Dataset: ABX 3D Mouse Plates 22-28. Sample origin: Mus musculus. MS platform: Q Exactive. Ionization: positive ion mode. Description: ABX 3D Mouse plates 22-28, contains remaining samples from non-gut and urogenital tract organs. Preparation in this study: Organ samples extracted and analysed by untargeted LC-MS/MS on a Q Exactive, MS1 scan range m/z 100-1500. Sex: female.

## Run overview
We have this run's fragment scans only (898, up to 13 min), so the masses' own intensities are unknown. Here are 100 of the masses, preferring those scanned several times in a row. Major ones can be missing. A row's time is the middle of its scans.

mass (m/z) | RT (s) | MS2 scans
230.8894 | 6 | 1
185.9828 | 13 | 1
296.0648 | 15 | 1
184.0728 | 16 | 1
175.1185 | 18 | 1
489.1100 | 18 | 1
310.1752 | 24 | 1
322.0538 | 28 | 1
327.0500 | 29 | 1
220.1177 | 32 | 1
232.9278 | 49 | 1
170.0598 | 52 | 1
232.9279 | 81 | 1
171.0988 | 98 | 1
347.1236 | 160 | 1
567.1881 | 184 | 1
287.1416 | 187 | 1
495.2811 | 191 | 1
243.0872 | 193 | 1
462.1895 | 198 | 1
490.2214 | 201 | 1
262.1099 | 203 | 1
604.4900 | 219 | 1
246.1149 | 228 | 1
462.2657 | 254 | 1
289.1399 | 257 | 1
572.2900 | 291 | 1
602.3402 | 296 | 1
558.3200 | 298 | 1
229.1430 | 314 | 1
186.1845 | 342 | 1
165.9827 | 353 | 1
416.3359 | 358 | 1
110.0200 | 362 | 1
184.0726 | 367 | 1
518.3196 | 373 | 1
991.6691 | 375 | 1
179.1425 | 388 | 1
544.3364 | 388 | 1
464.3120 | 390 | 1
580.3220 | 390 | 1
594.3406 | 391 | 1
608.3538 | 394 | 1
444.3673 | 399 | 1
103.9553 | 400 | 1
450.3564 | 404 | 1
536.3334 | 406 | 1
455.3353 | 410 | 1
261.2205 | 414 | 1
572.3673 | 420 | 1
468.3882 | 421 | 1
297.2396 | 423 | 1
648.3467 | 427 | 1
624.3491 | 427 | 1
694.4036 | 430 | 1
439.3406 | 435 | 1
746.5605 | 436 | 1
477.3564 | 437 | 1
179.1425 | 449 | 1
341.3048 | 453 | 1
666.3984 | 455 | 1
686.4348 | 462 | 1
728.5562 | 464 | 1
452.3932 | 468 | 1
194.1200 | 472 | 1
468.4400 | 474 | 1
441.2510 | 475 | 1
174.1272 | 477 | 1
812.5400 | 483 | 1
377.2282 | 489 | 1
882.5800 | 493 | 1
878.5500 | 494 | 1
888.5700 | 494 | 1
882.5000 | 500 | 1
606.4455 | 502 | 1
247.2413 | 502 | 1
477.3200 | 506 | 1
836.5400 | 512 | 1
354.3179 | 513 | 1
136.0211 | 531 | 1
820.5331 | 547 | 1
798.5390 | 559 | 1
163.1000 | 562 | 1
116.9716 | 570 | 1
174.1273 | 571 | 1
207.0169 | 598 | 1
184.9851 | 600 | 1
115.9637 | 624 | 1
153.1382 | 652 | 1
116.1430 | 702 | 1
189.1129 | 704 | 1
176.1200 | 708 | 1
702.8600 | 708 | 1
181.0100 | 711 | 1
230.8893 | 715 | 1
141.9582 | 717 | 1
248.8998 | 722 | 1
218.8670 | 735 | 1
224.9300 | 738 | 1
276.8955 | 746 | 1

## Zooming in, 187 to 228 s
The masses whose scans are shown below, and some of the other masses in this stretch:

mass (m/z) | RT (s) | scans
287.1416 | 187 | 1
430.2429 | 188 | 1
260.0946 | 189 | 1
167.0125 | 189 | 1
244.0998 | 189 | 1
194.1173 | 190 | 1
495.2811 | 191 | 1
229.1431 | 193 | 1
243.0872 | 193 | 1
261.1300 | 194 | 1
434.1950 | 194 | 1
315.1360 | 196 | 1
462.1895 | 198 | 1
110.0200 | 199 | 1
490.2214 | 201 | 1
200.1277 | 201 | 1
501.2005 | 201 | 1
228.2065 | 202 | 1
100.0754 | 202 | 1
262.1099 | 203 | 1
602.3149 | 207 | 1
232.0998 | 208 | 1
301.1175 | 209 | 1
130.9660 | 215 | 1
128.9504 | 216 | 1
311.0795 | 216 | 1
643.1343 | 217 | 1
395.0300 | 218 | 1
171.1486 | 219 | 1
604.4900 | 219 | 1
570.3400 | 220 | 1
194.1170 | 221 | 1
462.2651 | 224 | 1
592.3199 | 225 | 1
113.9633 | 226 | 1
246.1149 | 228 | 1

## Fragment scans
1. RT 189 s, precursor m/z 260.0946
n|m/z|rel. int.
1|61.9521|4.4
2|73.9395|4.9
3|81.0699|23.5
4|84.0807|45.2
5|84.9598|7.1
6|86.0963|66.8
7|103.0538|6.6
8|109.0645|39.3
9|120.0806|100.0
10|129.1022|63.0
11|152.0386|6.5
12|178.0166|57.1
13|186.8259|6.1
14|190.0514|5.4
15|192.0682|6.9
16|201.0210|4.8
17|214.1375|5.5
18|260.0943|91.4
Low-mass fragments fit 120.0806 C8H10N+, 109.0645 C7H9O+, 86.0963 C5H12N+, 84.0807 C5H10N+, 81.0699 C6H9+. No formula scored well. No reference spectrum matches.

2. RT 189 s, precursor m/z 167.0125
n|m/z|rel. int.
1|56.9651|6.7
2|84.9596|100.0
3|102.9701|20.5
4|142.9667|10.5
Probably not a sample metabolite as such: calcium adduct ion, CaC5H7N2O2+. (p = 0.86)

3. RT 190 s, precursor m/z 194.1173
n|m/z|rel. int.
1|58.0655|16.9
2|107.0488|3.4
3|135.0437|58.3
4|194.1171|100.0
Neutral losses: C3H9N to 135.0437. [M]+ of C11H16NO2; best candidate, uncertain: (4-carboxyphenyl)methyl-trimethylazanium, C[N+](C)(C)Cc1ccc(C(=O)O)cc1. (p = 0.58).
Structure candidates for C11H16NO2 [M]+, most likely first: (4-carboxyphenyl)methyl-trimethylazanium, C[N+](C)(C)Cc1ccc(C(=O)O)cc1 0.58 | (3-carboxyphenyl)methyl-trimethylazanium, C[N+](C)(C)Cc1cccc(C(=O)O)c1 0.06 | none of these 0.36

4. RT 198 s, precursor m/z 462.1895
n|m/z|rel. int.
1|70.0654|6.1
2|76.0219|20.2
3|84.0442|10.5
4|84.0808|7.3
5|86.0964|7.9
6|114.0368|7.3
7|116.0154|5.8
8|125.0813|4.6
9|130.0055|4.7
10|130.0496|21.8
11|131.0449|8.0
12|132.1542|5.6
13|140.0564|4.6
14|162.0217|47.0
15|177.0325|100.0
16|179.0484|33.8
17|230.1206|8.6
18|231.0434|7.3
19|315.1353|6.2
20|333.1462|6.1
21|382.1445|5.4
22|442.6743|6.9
Assigned ions: 162.0217 C5H8NO3S+, 130.0496 C5H8NO3+. Ion C19H32N3O8S+, likely [M+H]+ of C19H31N3O8S; structure open. (p = 0.86)

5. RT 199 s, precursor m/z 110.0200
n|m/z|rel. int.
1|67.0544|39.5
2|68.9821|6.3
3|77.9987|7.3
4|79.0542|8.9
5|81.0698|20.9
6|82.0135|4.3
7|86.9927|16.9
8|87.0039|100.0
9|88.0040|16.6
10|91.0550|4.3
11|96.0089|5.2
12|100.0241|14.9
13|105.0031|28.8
Reads as inorganic or metal-containing ion. This scan alone may not settle the call. (p = 0.89)

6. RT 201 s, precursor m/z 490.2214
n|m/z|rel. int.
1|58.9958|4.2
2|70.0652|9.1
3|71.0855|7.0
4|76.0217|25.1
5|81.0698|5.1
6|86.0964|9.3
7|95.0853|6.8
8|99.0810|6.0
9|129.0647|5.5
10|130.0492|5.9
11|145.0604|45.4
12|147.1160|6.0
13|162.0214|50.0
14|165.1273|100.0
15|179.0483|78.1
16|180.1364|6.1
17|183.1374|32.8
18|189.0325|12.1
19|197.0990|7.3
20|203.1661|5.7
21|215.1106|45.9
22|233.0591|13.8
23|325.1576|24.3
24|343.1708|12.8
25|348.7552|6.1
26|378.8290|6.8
Ion C21H36N3O8S+, likely [M+H]+ of C21H35N3O8S; structure open. (p = 0.79)

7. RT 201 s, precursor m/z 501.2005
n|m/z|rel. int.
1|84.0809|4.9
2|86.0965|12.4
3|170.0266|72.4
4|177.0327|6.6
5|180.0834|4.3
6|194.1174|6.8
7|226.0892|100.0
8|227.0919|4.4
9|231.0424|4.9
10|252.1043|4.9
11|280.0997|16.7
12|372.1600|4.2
Ion C21H33N4O8S+, likely [M+H]+ of C21H32N4O8S; structure open. (p = 0.87)

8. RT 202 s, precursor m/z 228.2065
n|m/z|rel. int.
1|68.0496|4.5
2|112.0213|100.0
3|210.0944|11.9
Best ion formula, uncertain: C12H26N3O+. This scan alone may not settle the call. Much of the strong signal is not assigned to this ion.

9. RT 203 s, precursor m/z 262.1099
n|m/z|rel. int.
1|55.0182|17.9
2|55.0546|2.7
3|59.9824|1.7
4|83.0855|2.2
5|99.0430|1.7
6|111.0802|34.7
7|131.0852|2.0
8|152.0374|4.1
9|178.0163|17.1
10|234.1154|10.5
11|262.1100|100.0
Neutral losses: CO to 234.1154. Formula candidates: C11H20NO4S+, score 0.86. If right, neutral C11H19NO4S, [M+H]+. Under C11H20NO4S+: peaks explained: 234.1154 C10H20NO3S+, 178.0163 C5H8NO4S+, 152.0374 C4H10NO3S+, 111.0802 C7H11O+, 55.0546 C4H7+, 55.0182 C3H3O+. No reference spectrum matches.

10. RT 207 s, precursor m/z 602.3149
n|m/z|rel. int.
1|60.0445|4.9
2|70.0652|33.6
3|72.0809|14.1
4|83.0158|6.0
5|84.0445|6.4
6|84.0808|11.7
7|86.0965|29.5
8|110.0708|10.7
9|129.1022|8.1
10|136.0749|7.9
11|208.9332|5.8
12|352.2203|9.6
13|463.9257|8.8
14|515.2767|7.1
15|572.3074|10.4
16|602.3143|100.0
Low-mass fragments fit 110.0708 C5H8N3+, 86.0965 C5H12N+, 84.0808 C5H10N+, 72.0809 C4H10N+, 70.0652 C4H8N+. No formula scored well. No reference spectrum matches.

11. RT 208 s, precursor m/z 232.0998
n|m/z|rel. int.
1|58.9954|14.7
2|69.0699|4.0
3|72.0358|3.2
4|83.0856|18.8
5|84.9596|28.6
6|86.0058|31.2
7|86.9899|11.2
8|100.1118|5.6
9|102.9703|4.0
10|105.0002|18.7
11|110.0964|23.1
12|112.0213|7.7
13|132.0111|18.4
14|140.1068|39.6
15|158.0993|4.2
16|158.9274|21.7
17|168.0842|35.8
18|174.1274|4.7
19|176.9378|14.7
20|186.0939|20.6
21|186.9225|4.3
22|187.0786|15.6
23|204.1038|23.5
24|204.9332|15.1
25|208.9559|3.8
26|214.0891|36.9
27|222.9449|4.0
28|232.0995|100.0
Neutral losses: H2O to 214.0891, CH3NO to 187.0786, CH2O2 to 186.0939, CH2O2 + H2O to 168.0842. Fragment formulas: 214.0891 C10H16NO2S+, 186.0939 C9H16NOS+, 168.0842 C9H14NS+, 140.1068 C8H14NO+, 110.0964 C7H12N+, 86.0058 C3H4NS+. Best ion formula, uncertain: C10H18NO3S+. (p = 0.66).
Structure candidates for C10H17NO3S [M+H]+, most likely first: CCCCCC(=O)C1NC(C(=O)O)CS1 (in silico) 0.17 | none of these 0.83

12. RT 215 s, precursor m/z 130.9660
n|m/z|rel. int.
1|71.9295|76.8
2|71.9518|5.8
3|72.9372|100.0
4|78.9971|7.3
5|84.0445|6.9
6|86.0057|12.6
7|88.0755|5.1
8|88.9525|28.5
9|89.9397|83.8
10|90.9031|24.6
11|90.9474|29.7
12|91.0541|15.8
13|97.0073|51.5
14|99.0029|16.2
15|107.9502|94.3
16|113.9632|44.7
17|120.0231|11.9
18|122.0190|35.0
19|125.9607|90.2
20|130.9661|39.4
Probably not a sample metabolite as such: iron adduct ion, FeC2H5NO2+. (p = 0.97)

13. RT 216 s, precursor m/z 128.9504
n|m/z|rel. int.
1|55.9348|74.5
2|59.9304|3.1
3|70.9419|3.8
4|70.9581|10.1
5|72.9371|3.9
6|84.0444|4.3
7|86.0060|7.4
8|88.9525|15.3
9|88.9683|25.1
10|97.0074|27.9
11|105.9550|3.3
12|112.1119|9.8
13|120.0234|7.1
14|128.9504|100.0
Reads as inorganic or metal-containing ion. (p = 0.80)

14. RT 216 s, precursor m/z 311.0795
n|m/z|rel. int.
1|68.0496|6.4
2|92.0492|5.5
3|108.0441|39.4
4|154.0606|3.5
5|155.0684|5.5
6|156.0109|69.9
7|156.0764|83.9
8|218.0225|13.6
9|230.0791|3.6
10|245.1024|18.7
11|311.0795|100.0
Peaks explained: 156.0764 C6H10N3O2+, 156.0109 C6H6NO2S+. [M+H]+, C12H14N4O4S, COc1cc(NS(=O)(=O)c2ccc(N)cc2)nc(OC)n1, Sulfadimethoxine [level 2] Ambiguous: Sulfadoxine (COc1ncnc(NS(=O)(=O)c2ccc(N)cc2)c1OC) fits too.

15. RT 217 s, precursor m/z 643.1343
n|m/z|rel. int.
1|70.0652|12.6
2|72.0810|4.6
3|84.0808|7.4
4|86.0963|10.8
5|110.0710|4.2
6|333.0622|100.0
Comes out with scan 14, and together they fit one molecule, C12H14N4O4S, as [M+H]+ there and [2M+Na]+ here. [2M+Na]+ of C12H14N4O4S, probably Sulfadimethoxine, COc1cc(NS(=O)(=O)c2ccc(N)cc2)nc(OC)n1. (p = 0.74) Class: Benzene and substituted derivatives. This ion alone may not settle the call.

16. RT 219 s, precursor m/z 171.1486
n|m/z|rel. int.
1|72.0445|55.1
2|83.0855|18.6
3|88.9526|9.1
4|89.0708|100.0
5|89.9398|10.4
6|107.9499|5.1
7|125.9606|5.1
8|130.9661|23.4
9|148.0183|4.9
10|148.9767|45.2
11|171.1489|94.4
[M+H]+ of C9H18N2O; best candidate, uncertain: 3-Cyclohexyl-1,1-dimethylurea, CN(C)C(=O)NC1CCCCC1. (p = 0.59).
Structure candidates for C9H18N2O [M+H]+, most likely first: 3-Cyclohexyl-1,1-dimethylurea, CN(C)C(=O)NC1CCCCC1 0.59 | none of these 0.41

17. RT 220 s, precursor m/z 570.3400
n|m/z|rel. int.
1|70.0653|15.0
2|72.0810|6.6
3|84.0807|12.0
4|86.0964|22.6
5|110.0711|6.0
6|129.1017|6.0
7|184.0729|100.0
A weak lead: LPC 18:1;O3, C26H52NO10P, [M+H]+. This scan alone may not settle the call. (p = 0.82)

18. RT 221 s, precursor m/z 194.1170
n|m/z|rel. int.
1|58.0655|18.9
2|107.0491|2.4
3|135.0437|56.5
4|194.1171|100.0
Neutral losses: C3H9N to 135.0437. Peaks explained: 135.0437 C8H7O2+, 107.0491 C7H7O+, 58.0655 C3H8N+. [M]+ of C11H16NO2; best candidate, uncertain: (4-carboxyphenyl)methyl-trimethylazanium, C[N+](C)(C)Cc1ccc(C(=O)O)cc1. (p = 0.58).
Structure candidates for C11H16NO2 [M]+, most likely first: (4-carboxyphenyl)methyl-trimethylazanium, C[N+](C)(C)Cc1ccc(C(=O)O)cc1 0.58 | (3-carboxyphenyl)methyl-trimethylazanium, C[N+](C)(C)Cc1cccc(C(=O)O)c1 0.06 | none of these 0.36

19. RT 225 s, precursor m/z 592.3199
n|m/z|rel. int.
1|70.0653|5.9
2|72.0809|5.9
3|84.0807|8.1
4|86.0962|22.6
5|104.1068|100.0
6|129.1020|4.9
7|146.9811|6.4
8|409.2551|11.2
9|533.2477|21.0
Appears at about the same time as scan 17, and the two masses fit one molecule, C26H52NO10P, as [M+H]+ there and [M+Na]+ here. That would make the ion C26H52NNaO10P+.

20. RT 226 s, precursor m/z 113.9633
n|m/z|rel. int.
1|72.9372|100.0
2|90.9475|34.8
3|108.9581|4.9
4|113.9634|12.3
Reads as inorganic or metal-containing ion. (p = 0.80)

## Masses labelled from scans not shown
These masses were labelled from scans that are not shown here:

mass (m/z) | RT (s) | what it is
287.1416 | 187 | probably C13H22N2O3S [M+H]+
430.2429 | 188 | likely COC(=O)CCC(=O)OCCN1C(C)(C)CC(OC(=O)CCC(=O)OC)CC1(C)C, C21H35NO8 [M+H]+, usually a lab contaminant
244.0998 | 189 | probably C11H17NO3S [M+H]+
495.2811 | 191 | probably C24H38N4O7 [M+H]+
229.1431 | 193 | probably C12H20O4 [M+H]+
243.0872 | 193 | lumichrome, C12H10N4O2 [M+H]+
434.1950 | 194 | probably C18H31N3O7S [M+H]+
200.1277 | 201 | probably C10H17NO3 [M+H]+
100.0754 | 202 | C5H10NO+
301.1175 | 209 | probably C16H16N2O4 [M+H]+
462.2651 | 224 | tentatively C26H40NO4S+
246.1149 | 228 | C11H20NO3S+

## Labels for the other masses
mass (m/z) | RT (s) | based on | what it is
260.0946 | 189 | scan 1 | no label
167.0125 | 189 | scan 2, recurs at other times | probably a calcium adduct ion (perhaps background, or a peak's tail)
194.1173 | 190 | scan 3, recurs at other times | tentatively (4-carboxyphenyl)methyl-trimethylazanium, C11H16NO2 [M]+, usually a lab contaminant (perhaps background, or a peak's tail)
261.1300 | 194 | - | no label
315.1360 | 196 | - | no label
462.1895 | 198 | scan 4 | probably C19H31N3O8S [M+H]+
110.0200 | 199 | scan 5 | probably an inorganic or metal-containing ion
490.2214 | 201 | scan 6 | probably C21H35N3O8S [M+H]+
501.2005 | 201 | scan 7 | probably C21H32N4O8S [M+H]+
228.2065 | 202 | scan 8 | tentatively C12H26N3O+ (the spectrum may be mixed)
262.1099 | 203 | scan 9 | no label
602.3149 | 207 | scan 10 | no label
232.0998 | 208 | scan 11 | tentatively C10H18NO3S+
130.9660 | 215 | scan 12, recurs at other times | probably an iron adduct ion (perhaps background, or a peak's tail)
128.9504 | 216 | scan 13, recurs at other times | probably an inorganic or metal-containing ion (perhaps background, or a peak's tail)
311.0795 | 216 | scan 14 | putatively Sulfadimethoxine or an isomer, C12H14N4O4S [M+H]+, often an added standard
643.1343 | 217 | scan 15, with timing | probably [2M+Na]+ of the molecule that gives 311.0795 (putatively Sulfadimethoxine or an isomer), often an added standard
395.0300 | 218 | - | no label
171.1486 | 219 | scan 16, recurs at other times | tentatively 3-Cyclohexyl-1,1-dimethylurea, C9H18N2O [M+H]+ (perhaps background, or a peak's tail)
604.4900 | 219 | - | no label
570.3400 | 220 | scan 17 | tentatively LPC 18:1;O3, C26H52NO10P [M+H]+
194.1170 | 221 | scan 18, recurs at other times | tentatively (4-carboxyphenyl)methyl-trimethylazanium, C11H16NO2 [M]+, usually a lab contaminant (perhaps background, or a peak's tail)
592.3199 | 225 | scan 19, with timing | probably [M+Na]+ of the molecule that gives 570.3400 (tentatively LPC 18:1;O3)
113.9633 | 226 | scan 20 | probably an inorganic or metal-containing ion

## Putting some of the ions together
- At 216 s, 2 masses probably come from one molecule, putatively Sulfadimethoxine or an isomer (C12H14N4O4S), often an added standard: 311.0795 [M+H]+ and 643.1343 [2M+Na]+.
- At 220 s, 2 masses probably come from one molecule, tentatively LPC 18:1;O3 (C26H52NO10P): 570.3400 [M+H]+ and 592.3199 [M+Na]+.